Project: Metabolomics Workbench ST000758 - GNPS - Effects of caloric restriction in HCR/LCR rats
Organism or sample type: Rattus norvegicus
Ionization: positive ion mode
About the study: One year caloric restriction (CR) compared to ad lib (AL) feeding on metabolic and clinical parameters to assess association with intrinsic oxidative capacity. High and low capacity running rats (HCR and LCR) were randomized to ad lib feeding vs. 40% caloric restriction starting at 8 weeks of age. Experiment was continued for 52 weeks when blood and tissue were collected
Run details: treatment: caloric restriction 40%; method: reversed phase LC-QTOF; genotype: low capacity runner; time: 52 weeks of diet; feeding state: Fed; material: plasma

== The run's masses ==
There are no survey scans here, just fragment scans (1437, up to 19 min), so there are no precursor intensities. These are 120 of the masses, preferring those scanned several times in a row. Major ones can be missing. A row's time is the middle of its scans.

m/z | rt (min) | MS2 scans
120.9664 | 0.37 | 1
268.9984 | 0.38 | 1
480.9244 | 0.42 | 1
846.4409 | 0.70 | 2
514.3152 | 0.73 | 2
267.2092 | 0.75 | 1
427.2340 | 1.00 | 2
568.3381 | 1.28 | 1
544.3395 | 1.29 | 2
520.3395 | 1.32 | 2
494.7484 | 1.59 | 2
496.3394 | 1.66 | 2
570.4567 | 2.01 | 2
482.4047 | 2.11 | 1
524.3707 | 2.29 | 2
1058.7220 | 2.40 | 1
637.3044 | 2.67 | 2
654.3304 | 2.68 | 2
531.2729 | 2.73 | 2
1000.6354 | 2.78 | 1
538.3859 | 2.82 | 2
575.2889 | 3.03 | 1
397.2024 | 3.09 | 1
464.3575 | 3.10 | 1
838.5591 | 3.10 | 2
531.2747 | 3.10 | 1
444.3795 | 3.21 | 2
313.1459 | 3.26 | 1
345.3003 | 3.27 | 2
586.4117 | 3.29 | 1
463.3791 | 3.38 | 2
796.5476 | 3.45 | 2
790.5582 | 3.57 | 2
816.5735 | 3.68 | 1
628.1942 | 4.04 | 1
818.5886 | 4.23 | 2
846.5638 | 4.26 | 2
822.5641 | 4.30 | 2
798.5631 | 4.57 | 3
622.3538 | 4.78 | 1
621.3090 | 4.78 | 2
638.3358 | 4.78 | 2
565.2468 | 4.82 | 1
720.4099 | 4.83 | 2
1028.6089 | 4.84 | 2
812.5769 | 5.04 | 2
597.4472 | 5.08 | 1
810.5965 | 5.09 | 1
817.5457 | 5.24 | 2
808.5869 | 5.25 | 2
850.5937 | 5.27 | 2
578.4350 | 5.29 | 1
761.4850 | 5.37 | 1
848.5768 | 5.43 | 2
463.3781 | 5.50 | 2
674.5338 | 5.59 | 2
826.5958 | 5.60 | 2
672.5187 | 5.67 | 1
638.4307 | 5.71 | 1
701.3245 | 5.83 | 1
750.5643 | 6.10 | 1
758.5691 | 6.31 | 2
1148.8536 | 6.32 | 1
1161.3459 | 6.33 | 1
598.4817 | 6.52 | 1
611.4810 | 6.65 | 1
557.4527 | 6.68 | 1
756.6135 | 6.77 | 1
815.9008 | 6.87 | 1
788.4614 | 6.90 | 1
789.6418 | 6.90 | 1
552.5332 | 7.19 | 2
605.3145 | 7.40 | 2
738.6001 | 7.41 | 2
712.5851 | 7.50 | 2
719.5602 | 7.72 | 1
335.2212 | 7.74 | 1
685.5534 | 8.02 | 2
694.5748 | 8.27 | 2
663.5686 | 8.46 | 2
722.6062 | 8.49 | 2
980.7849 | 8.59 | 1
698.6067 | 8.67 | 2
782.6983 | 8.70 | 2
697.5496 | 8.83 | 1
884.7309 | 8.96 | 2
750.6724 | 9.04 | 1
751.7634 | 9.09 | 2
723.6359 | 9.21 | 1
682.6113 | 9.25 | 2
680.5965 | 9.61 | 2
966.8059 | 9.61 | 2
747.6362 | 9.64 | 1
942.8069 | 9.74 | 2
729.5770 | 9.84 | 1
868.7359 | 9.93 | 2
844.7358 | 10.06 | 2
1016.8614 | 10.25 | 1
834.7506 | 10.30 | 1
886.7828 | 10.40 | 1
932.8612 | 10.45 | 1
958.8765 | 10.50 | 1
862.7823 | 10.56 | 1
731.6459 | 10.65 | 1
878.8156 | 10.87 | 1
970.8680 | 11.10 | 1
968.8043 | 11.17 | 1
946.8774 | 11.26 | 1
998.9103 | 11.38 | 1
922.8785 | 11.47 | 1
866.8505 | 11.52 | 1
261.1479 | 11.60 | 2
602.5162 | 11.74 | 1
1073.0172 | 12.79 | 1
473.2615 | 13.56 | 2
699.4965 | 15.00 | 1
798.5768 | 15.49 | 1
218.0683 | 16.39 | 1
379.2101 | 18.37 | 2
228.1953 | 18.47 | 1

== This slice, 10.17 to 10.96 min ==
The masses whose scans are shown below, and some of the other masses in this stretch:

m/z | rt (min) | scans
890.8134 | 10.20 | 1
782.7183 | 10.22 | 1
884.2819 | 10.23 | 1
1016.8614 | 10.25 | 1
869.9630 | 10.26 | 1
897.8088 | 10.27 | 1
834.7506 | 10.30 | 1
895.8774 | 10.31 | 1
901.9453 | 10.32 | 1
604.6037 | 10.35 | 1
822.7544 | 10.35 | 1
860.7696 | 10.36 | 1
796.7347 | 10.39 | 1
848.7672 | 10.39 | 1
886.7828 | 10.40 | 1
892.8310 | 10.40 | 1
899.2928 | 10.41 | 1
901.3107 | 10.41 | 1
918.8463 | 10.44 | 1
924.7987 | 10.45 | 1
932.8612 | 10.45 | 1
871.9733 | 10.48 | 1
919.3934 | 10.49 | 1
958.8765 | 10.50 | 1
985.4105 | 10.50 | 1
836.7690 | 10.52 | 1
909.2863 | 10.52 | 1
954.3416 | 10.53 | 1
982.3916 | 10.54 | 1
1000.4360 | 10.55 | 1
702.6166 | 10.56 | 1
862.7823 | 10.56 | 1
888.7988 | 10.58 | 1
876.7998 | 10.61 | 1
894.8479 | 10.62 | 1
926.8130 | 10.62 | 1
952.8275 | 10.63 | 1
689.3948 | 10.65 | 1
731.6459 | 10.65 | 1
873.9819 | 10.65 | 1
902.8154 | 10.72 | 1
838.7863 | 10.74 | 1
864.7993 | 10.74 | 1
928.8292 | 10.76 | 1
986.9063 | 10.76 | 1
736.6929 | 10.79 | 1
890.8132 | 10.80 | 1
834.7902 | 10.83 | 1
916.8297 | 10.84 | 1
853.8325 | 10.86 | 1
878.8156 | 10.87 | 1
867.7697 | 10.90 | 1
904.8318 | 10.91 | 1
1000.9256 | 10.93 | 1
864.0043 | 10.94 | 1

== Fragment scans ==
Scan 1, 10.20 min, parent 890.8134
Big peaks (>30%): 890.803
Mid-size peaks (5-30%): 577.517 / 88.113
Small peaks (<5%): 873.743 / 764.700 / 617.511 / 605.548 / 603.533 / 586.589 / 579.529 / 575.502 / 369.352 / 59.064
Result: Ion formula C56H108NO6+; adduct and structure open. Confidence 0.91. Likely class: Glycerolipids. A better scan would help confirm this.
Peak formulas, by exact mass: 605.548 = C39H73O4+ | 603.533 = C39H71O4+ | 586.589 = C40H76NO+ | 577.517 = C37H69O4+ | 575.502 = C37H67O4+ | 369.352 = C27H45+

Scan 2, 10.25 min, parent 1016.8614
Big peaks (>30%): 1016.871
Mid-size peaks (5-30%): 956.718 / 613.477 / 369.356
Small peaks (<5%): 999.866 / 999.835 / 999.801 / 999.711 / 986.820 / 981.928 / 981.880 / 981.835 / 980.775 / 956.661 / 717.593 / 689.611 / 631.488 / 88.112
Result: Losses from the precursor: NH3 to 999.835. By mass alone: 88.112 C5H14N+.

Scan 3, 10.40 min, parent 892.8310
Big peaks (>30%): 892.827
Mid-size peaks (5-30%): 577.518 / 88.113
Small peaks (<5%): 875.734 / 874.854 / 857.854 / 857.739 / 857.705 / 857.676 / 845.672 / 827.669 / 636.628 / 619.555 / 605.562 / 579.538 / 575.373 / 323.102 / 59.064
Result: Ion formula probably C56H110NO6+. Confidence 0.90. Likely class: Glycerolipids. A better scan would help confirm this.
Peak formulas, by exact mass: 892.827 = precursor | 636.628 = C41H82NO3+ | 579.538 = C37H71O4+ | 577.518 = C37H69O4+

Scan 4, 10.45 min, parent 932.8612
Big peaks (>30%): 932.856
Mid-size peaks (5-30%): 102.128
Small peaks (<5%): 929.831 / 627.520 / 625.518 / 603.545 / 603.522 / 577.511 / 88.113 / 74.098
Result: Ion formula probably C59H114NO6+. Confidence 0.80.

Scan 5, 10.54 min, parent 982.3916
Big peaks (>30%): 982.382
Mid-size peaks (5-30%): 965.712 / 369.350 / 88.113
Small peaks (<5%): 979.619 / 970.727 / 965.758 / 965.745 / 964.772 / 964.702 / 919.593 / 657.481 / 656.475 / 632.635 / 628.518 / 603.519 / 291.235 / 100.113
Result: By mass alone: 100.113 C6H14N+, 88.113 C5H14N+.

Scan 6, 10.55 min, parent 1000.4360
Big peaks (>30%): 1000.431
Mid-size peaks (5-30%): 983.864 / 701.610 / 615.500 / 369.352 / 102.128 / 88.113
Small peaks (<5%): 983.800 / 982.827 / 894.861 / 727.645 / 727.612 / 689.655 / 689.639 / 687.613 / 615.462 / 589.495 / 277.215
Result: By mass alone: 102.128 C6H16N+, 88.113 C5H14N+.

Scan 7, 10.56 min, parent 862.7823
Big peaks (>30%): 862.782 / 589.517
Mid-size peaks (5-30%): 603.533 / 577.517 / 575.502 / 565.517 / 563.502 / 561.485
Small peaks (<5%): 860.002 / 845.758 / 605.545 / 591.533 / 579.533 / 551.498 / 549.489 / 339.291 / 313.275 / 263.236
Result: Level 3: TG 51:2 | C54H100O6 | [M+NH4]+. Only the total of carbons and double bonds is known.
Peak formulas, by exact mass: 862.782 = precursor | 845.758 = C54H101O6+ loss of NH3 | 603.533 = C39H71O4+ | 591.533 = C38H71O4+ | 589.517 = C38H69O4+ | 579.533 = C37H71O4+ | 577.517 = C37H69O4+ | 575.502 = C37H67O4+ | 565.517 = C36H69O4+ | 563.502 = C36H67O4+ | 561.485 = C36H65O4+

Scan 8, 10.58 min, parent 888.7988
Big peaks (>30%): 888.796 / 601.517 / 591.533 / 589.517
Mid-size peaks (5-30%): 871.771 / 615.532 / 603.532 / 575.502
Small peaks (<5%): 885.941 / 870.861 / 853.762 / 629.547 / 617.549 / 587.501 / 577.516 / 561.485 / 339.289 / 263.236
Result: Level 3: TG 53:3 | C56H102O6 | [M+NH4]+. Only the total of carbons and double bonds is known.
Peak formulas, by exact mass: 888.796 = precursor | 871.771 = C56H103O6+ loss of NH3 | 615.532 = C40H71O4+ | 603.532 = C39H71O4+ | 601.517 = C39H69O4+ | 591.533 = C38H71O4+ | 589.517 = C38H69O4+ | 587.501 = C38H67O4+ | 577.516 = C37H69O4+ | 575.502 = C37H67O4+

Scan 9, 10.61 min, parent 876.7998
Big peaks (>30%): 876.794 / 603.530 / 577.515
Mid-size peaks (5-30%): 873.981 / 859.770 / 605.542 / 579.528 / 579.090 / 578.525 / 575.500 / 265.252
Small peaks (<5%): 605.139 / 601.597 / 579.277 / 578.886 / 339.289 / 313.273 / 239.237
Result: Level 3: TG 52:2 | C55H102O6 | [M+NH4]+. Only the total of carbons and double bonds is known.
Peak formulas, by exact mass: 876.794 = precursor | 859.770 = C55H103O6+ loss of NH3 | 603.530 = C39H71O4+ | 575.500 = C37H67O4+ | 265.252 = C18H33O+

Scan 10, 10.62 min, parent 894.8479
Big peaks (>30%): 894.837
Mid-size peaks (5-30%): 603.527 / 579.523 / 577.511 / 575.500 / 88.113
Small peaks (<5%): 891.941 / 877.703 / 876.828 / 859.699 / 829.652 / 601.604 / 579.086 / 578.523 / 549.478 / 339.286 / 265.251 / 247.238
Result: Ion formula C56H112NO6+; adduct and structure open.

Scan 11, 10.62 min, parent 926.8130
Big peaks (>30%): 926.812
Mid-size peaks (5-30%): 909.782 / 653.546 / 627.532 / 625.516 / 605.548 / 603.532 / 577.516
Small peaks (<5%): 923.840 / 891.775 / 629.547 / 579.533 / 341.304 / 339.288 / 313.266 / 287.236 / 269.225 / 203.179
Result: Ion formula C59H108NO6+; adduct and structure open. Confidence 1.00. Likely class: Glycerolipids.
Peak formulas, by exact mass: 926.812 = precursor | 891.775 = C59H103O5+ loss of H2O + NH3 | 653.546 = C43H73O4+ | 629.547 = C41H73O4+ | 627.532 = C41H71O4+ | 625.516 = C41H69O4+ | 605.548 = C39H73O4+ | 603.532 = C39H71O4+ | 579.533 = C37H71O4+ | 577.516 = C37H69O4+ | 341.304 = C21H41O3+ | 339.288 = C21H39O3+ | 287.236 = C20H31O+ | 269.225 = C20H29+ | 203.179 = C15H23+

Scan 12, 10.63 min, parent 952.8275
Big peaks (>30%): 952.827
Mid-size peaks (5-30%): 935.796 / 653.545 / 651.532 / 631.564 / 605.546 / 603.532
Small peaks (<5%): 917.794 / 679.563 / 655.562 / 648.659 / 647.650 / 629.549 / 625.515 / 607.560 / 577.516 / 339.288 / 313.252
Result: Ion formula C61H110NO6+; adduct and structure open. Confidence 1.00. Likely class: Glycerolipids.
Peak formulas, by exact mass: 952.827 = precursor | 917.794 = C61H105O5+ loss of H2O + NH3 | 679.563 = C45H75O4+ | 655.562 = C43H75O4+ | 651.532 = C43H71O4+ | 647.650 = C47H83+ | 631.564 = C41H75O4+ | 629.549 = C41H73O4+ | 625.515 = C41H69O4+ | 605.546 = C39H73O4+ | 603.532 = C39H71O4+ | 577.516 = C37H69O4+ | 339.288 = C21H39O3+ | 313.252 = C22H33O+

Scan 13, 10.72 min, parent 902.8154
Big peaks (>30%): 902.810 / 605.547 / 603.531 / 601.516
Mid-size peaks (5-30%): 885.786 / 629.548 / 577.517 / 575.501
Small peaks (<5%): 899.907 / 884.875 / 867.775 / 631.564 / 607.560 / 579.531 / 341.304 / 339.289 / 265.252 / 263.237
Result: triacylglycerol; TG 54:3; C57H104O6; [M+NH4]+.
Peak formulas, by exact mass: 902.810 = precursor | 885.786 = C57H105O6+ loss of NH3 | 629.548 = C41H73O4+ | 605.547 = C39H73O4+ | 603.531 = C39H71O4+ | 601.516 = C39H69O4+ | 577.517 = C37H69O4+ | 575.501 = C37H67O4+

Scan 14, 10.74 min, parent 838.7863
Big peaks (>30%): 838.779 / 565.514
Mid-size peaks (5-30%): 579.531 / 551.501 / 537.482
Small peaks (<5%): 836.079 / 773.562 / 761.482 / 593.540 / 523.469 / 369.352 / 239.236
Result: [M+NH4]+ of TG 49:0, C52H100O6 (rule-based lipid annotation).
Peak formulas, by exact mass: 838.779 = precursor | 579.531 = C37H71O4+ | 551.501 = C35H67O4+

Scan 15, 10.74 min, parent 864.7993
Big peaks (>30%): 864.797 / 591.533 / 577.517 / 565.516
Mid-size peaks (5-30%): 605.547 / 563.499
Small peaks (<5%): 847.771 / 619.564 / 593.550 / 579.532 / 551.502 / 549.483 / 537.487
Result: Level 3: TG 51:1 | C54H102O6 | [M+NH4]+. Only the total of carbons and double bonds is known.
Peak formulas, by exact mass: 864.797 = precursor | 605.547 = C39H73O4+ | 591.533 = C38H71O4+ | 579.532 = C37H71O4+ | 577.517 = C37H69O4+ | 565.516 = C36H69O4+ | 551.502 = C35H67O4+

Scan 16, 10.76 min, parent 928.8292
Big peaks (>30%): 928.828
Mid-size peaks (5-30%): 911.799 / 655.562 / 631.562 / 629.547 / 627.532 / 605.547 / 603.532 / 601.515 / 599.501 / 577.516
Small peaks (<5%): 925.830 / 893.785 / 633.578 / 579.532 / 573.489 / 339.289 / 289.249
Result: Ion formula C59H110NO6+; adduct and structure open. Confidence 1.00. Likely class: Glycerolipids.
Peak formulas, by exact mass: 928.828 = precursor | 655.562 = C43H75O4+ | 633.578 = C41H77O4+ | 631.562 = C41H75O4+ | 629.547 = C41H73O4+ | 627.532 = C41H71O4+ | 605.547 = C39H73O4+ | 603.532 = C39H71O4+ | 601.515 = C39H69O4+ | 599.501 = C39H67O4+ | 579.532 = C37H71O4+ | 577.516 = C37H69O4+ | 339.289 = C21H39O3+

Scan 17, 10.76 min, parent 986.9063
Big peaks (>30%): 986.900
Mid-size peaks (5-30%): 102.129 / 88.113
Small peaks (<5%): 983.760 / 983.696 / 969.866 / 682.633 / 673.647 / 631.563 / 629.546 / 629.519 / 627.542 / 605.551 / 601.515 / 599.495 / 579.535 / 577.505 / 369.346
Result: By mass alone: 102.129 C6H16N+, 88.113 C5H14N+.

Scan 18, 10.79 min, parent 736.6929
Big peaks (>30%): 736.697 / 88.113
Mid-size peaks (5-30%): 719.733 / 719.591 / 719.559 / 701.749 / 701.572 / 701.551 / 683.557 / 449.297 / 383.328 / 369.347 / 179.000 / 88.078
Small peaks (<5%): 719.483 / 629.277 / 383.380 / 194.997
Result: Ion formula C50H90NO2+; adduct and structure open. Confidence 0.93.
Peak formulas, by exact mass: 736.697 = precursor | 383.328 = C27H43O+

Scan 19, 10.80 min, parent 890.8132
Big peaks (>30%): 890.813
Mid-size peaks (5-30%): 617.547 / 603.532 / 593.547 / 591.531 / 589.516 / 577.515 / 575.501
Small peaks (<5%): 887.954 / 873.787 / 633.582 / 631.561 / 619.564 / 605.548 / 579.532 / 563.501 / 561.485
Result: [M+NH4]+ of TG 53:2, C56H104O6 (rule-based lipid annotation). Only the total of carbons and double bonds is known.
Peak formulas, by exact mass: 890.813 = precursor | 873.787 = C56H105O6+ loss of NH3 | 617.547 = C40H73O4+ | 605.548 = C39H73O4+ | 603.532 = C39H71O4+ | 593.547 = C38H73O4+ | 591.531 = C38H71O4+ | 589.516 = C38H69O4+ | 577.515 = C37H69O4+ | 575.501 = C37H67O4+

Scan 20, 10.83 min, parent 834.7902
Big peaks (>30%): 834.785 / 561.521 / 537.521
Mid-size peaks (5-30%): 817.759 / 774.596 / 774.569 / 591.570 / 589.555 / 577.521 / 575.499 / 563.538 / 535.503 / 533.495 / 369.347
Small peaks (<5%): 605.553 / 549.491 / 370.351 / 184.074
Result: Likely formula C53H100O5 ([M+NH4]+, ion C53H104NO5+). Confidence 0.97. Likely class: Glycerolipids.
Peak formulas, by exact mass: 834.785 = precursor | 817.759 = C53H101O5+ loss of NH3 | 591.570 = C39H75O3+ | 589.555 = C39H73O3+ | 577.521 = C37H69O4+ | 563.538 = C37H71O3+ | 561.521 = C37H69O3+ | 549.491 = C35H65O4+ | 537.521 = C35H69O3+ | 533.495 = C35H65O3+

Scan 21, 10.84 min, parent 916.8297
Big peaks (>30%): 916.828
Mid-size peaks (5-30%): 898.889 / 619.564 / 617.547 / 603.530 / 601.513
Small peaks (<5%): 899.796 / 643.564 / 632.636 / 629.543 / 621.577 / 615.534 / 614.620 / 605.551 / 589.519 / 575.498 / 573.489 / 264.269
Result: triacylglycerol; TG 55:3; C58H106O6; [M+NH4]+. Only the total of carbons and double bonds is known.
Peak formulas, by exact mass: 916.828 = precursor | 643.564 = C42H75O4+ | 632.636 = C42H82NO2+ | 619.564 = C40H75O4+ | 617.547 = C40H73O4+ | 615.534 = C40H71O4+ | 614.620 = C42H80NO+ | 605.551 = C39H73O4+ | 589.519 = C38H69O4+ | 573.489 = C37H65O4+ | 264.269 = C18H34N+

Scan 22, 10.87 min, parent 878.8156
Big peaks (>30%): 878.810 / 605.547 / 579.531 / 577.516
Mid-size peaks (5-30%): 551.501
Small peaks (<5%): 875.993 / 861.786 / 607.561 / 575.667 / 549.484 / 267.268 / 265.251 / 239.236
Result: Lipid: TG 52:1 (C55H104O6, [M+NH4]+).
Peak formulas, by exact mass: 878.810 = precursor | 605.547 = C39H73O4+ | 579.531 = C37H71O4+ | 577.516 = C37H69O4+ | 551.501 = C35H67O4+

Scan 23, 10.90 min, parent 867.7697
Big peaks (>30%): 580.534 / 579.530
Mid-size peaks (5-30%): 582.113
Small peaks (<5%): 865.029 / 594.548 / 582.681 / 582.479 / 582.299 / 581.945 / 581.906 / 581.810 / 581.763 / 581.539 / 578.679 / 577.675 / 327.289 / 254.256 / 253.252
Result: Ion formula probably C53H103O8+. A better scan would help confirm this.

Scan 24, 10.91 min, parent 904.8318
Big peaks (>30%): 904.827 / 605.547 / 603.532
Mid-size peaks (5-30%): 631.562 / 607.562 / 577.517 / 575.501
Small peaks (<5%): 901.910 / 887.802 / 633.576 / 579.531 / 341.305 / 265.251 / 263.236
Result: Level 3: TG 54:2 | C57H106O6 | [M+NH4]+.
Peak formulas, by exact mass: 904.827 = precursor | 887.802 = C57H107O6+ loss of NH3 | 631.562 = C41H75O4+ | 607.562 = C39H75O4+ | 605.547 = C39H73O4+ | 603.532 = C39H71O4+ | 577.517 = C37H69O4+ | 575.501 = C37H67O4+

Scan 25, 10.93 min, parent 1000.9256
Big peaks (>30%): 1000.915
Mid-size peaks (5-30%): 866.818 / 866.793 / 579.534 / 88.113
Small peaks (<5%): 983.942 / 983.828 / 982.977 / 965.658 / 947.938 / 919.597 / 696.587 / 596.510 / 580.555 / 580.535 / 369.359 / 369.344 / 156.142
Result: Ion formula probably C64H122NO6+. A better scan would help confirm this. Confidence 0.80.
Peak formulas, by exact mass: 1000.915 = precursor | 866.818 = C54H108NO6+ | 579.534 = C37H71O4+

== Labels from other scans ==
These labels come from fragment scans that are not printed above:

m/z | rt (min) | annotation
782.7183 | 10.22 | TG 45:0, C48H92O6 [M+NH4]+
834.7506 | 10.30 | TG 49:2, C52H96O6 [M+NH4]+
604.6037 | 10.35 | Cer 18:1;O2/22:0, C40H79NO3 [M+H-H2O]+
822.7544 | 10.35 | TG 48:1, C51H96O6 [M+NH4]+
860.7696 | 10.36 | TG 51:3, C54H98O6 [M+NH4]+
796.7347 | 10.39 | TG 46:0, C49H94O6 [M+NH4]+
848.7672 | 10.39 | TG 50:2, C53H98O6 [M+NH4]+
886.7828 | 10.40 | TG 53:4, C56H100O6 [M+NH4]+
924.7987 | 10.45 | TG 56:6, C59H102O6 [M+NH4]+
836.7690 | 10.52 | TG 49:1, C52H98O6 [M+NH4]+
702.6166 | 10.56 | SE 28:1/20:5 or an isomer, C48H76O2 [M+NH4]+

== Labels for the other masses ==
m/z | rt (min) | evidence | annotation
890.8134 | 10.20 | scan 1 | probably C56H108NO6+
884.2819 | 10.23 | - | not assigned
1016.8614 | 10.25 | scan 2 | not assigned
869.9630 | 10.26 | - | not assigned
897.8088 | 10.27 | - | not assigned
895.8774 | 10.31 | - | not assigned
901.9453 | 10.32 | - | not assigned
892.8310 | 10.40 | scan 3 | tentatively C56H110NO6+
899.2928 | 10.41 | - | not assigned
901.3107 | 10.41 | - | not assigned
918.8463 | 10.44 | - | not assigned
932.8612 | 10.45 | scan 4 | tentatively C59H114NO6+
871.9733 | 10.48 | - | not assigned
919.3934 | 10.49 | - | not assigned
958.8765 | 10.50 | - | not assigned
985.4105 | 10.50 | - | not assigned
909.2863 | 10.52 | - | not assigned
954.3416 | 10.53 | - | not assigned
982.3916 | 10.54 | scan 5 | not assigned
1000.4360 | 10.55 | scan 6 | not assigned
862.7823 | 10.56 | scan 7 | TG 51:2, C54H100O6 [M+NH4]+
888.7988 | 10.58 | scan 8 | TG 53:3, C56H102O6 [M+NH4]+
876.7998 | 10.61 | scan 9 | TG 52:2, C55H102O6 [M+NH4]+
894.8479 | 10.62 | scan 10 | probably C56H112NO6+
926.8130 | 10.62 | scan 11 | C59H108NO6+
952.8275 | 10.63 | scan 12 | C61H110NO6+
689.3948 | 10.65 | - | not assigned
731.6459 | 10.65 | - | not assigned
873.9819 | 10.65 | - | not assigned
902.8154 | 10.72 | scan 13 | TG 54:3, C57H104O6 [M+NH4]+
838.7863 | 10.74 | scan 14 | TG 49:0, C52H100O6 [M+NH4]+
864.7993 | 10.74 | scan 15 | TG 51:1, C54H102O6 [M+NH4]+
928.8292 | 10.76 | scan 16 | C59H110NO6+
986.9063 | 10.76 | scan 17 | not assigned
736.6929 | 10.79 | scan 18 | C50H90NO2+
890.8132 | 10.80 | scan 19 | TG 53:2, C56H104O6 [M+NH4]+
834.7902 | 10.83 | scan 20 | probably C53H100O5 [M+NH4]+
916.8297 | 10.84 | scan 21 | TG 55:3, C58H106O6 [M+NH4]+
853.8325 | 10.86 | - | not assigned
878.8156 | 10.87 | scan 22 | TG 52:1, C55H104O6 [M+NH4]+
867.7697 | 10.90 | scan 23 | tentatively C53H103O8+
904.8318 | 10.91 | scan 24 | TG 54:2, C57H106O6 [M+NH4]+
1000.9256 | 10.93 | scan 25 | tentatively C64H122NO6+
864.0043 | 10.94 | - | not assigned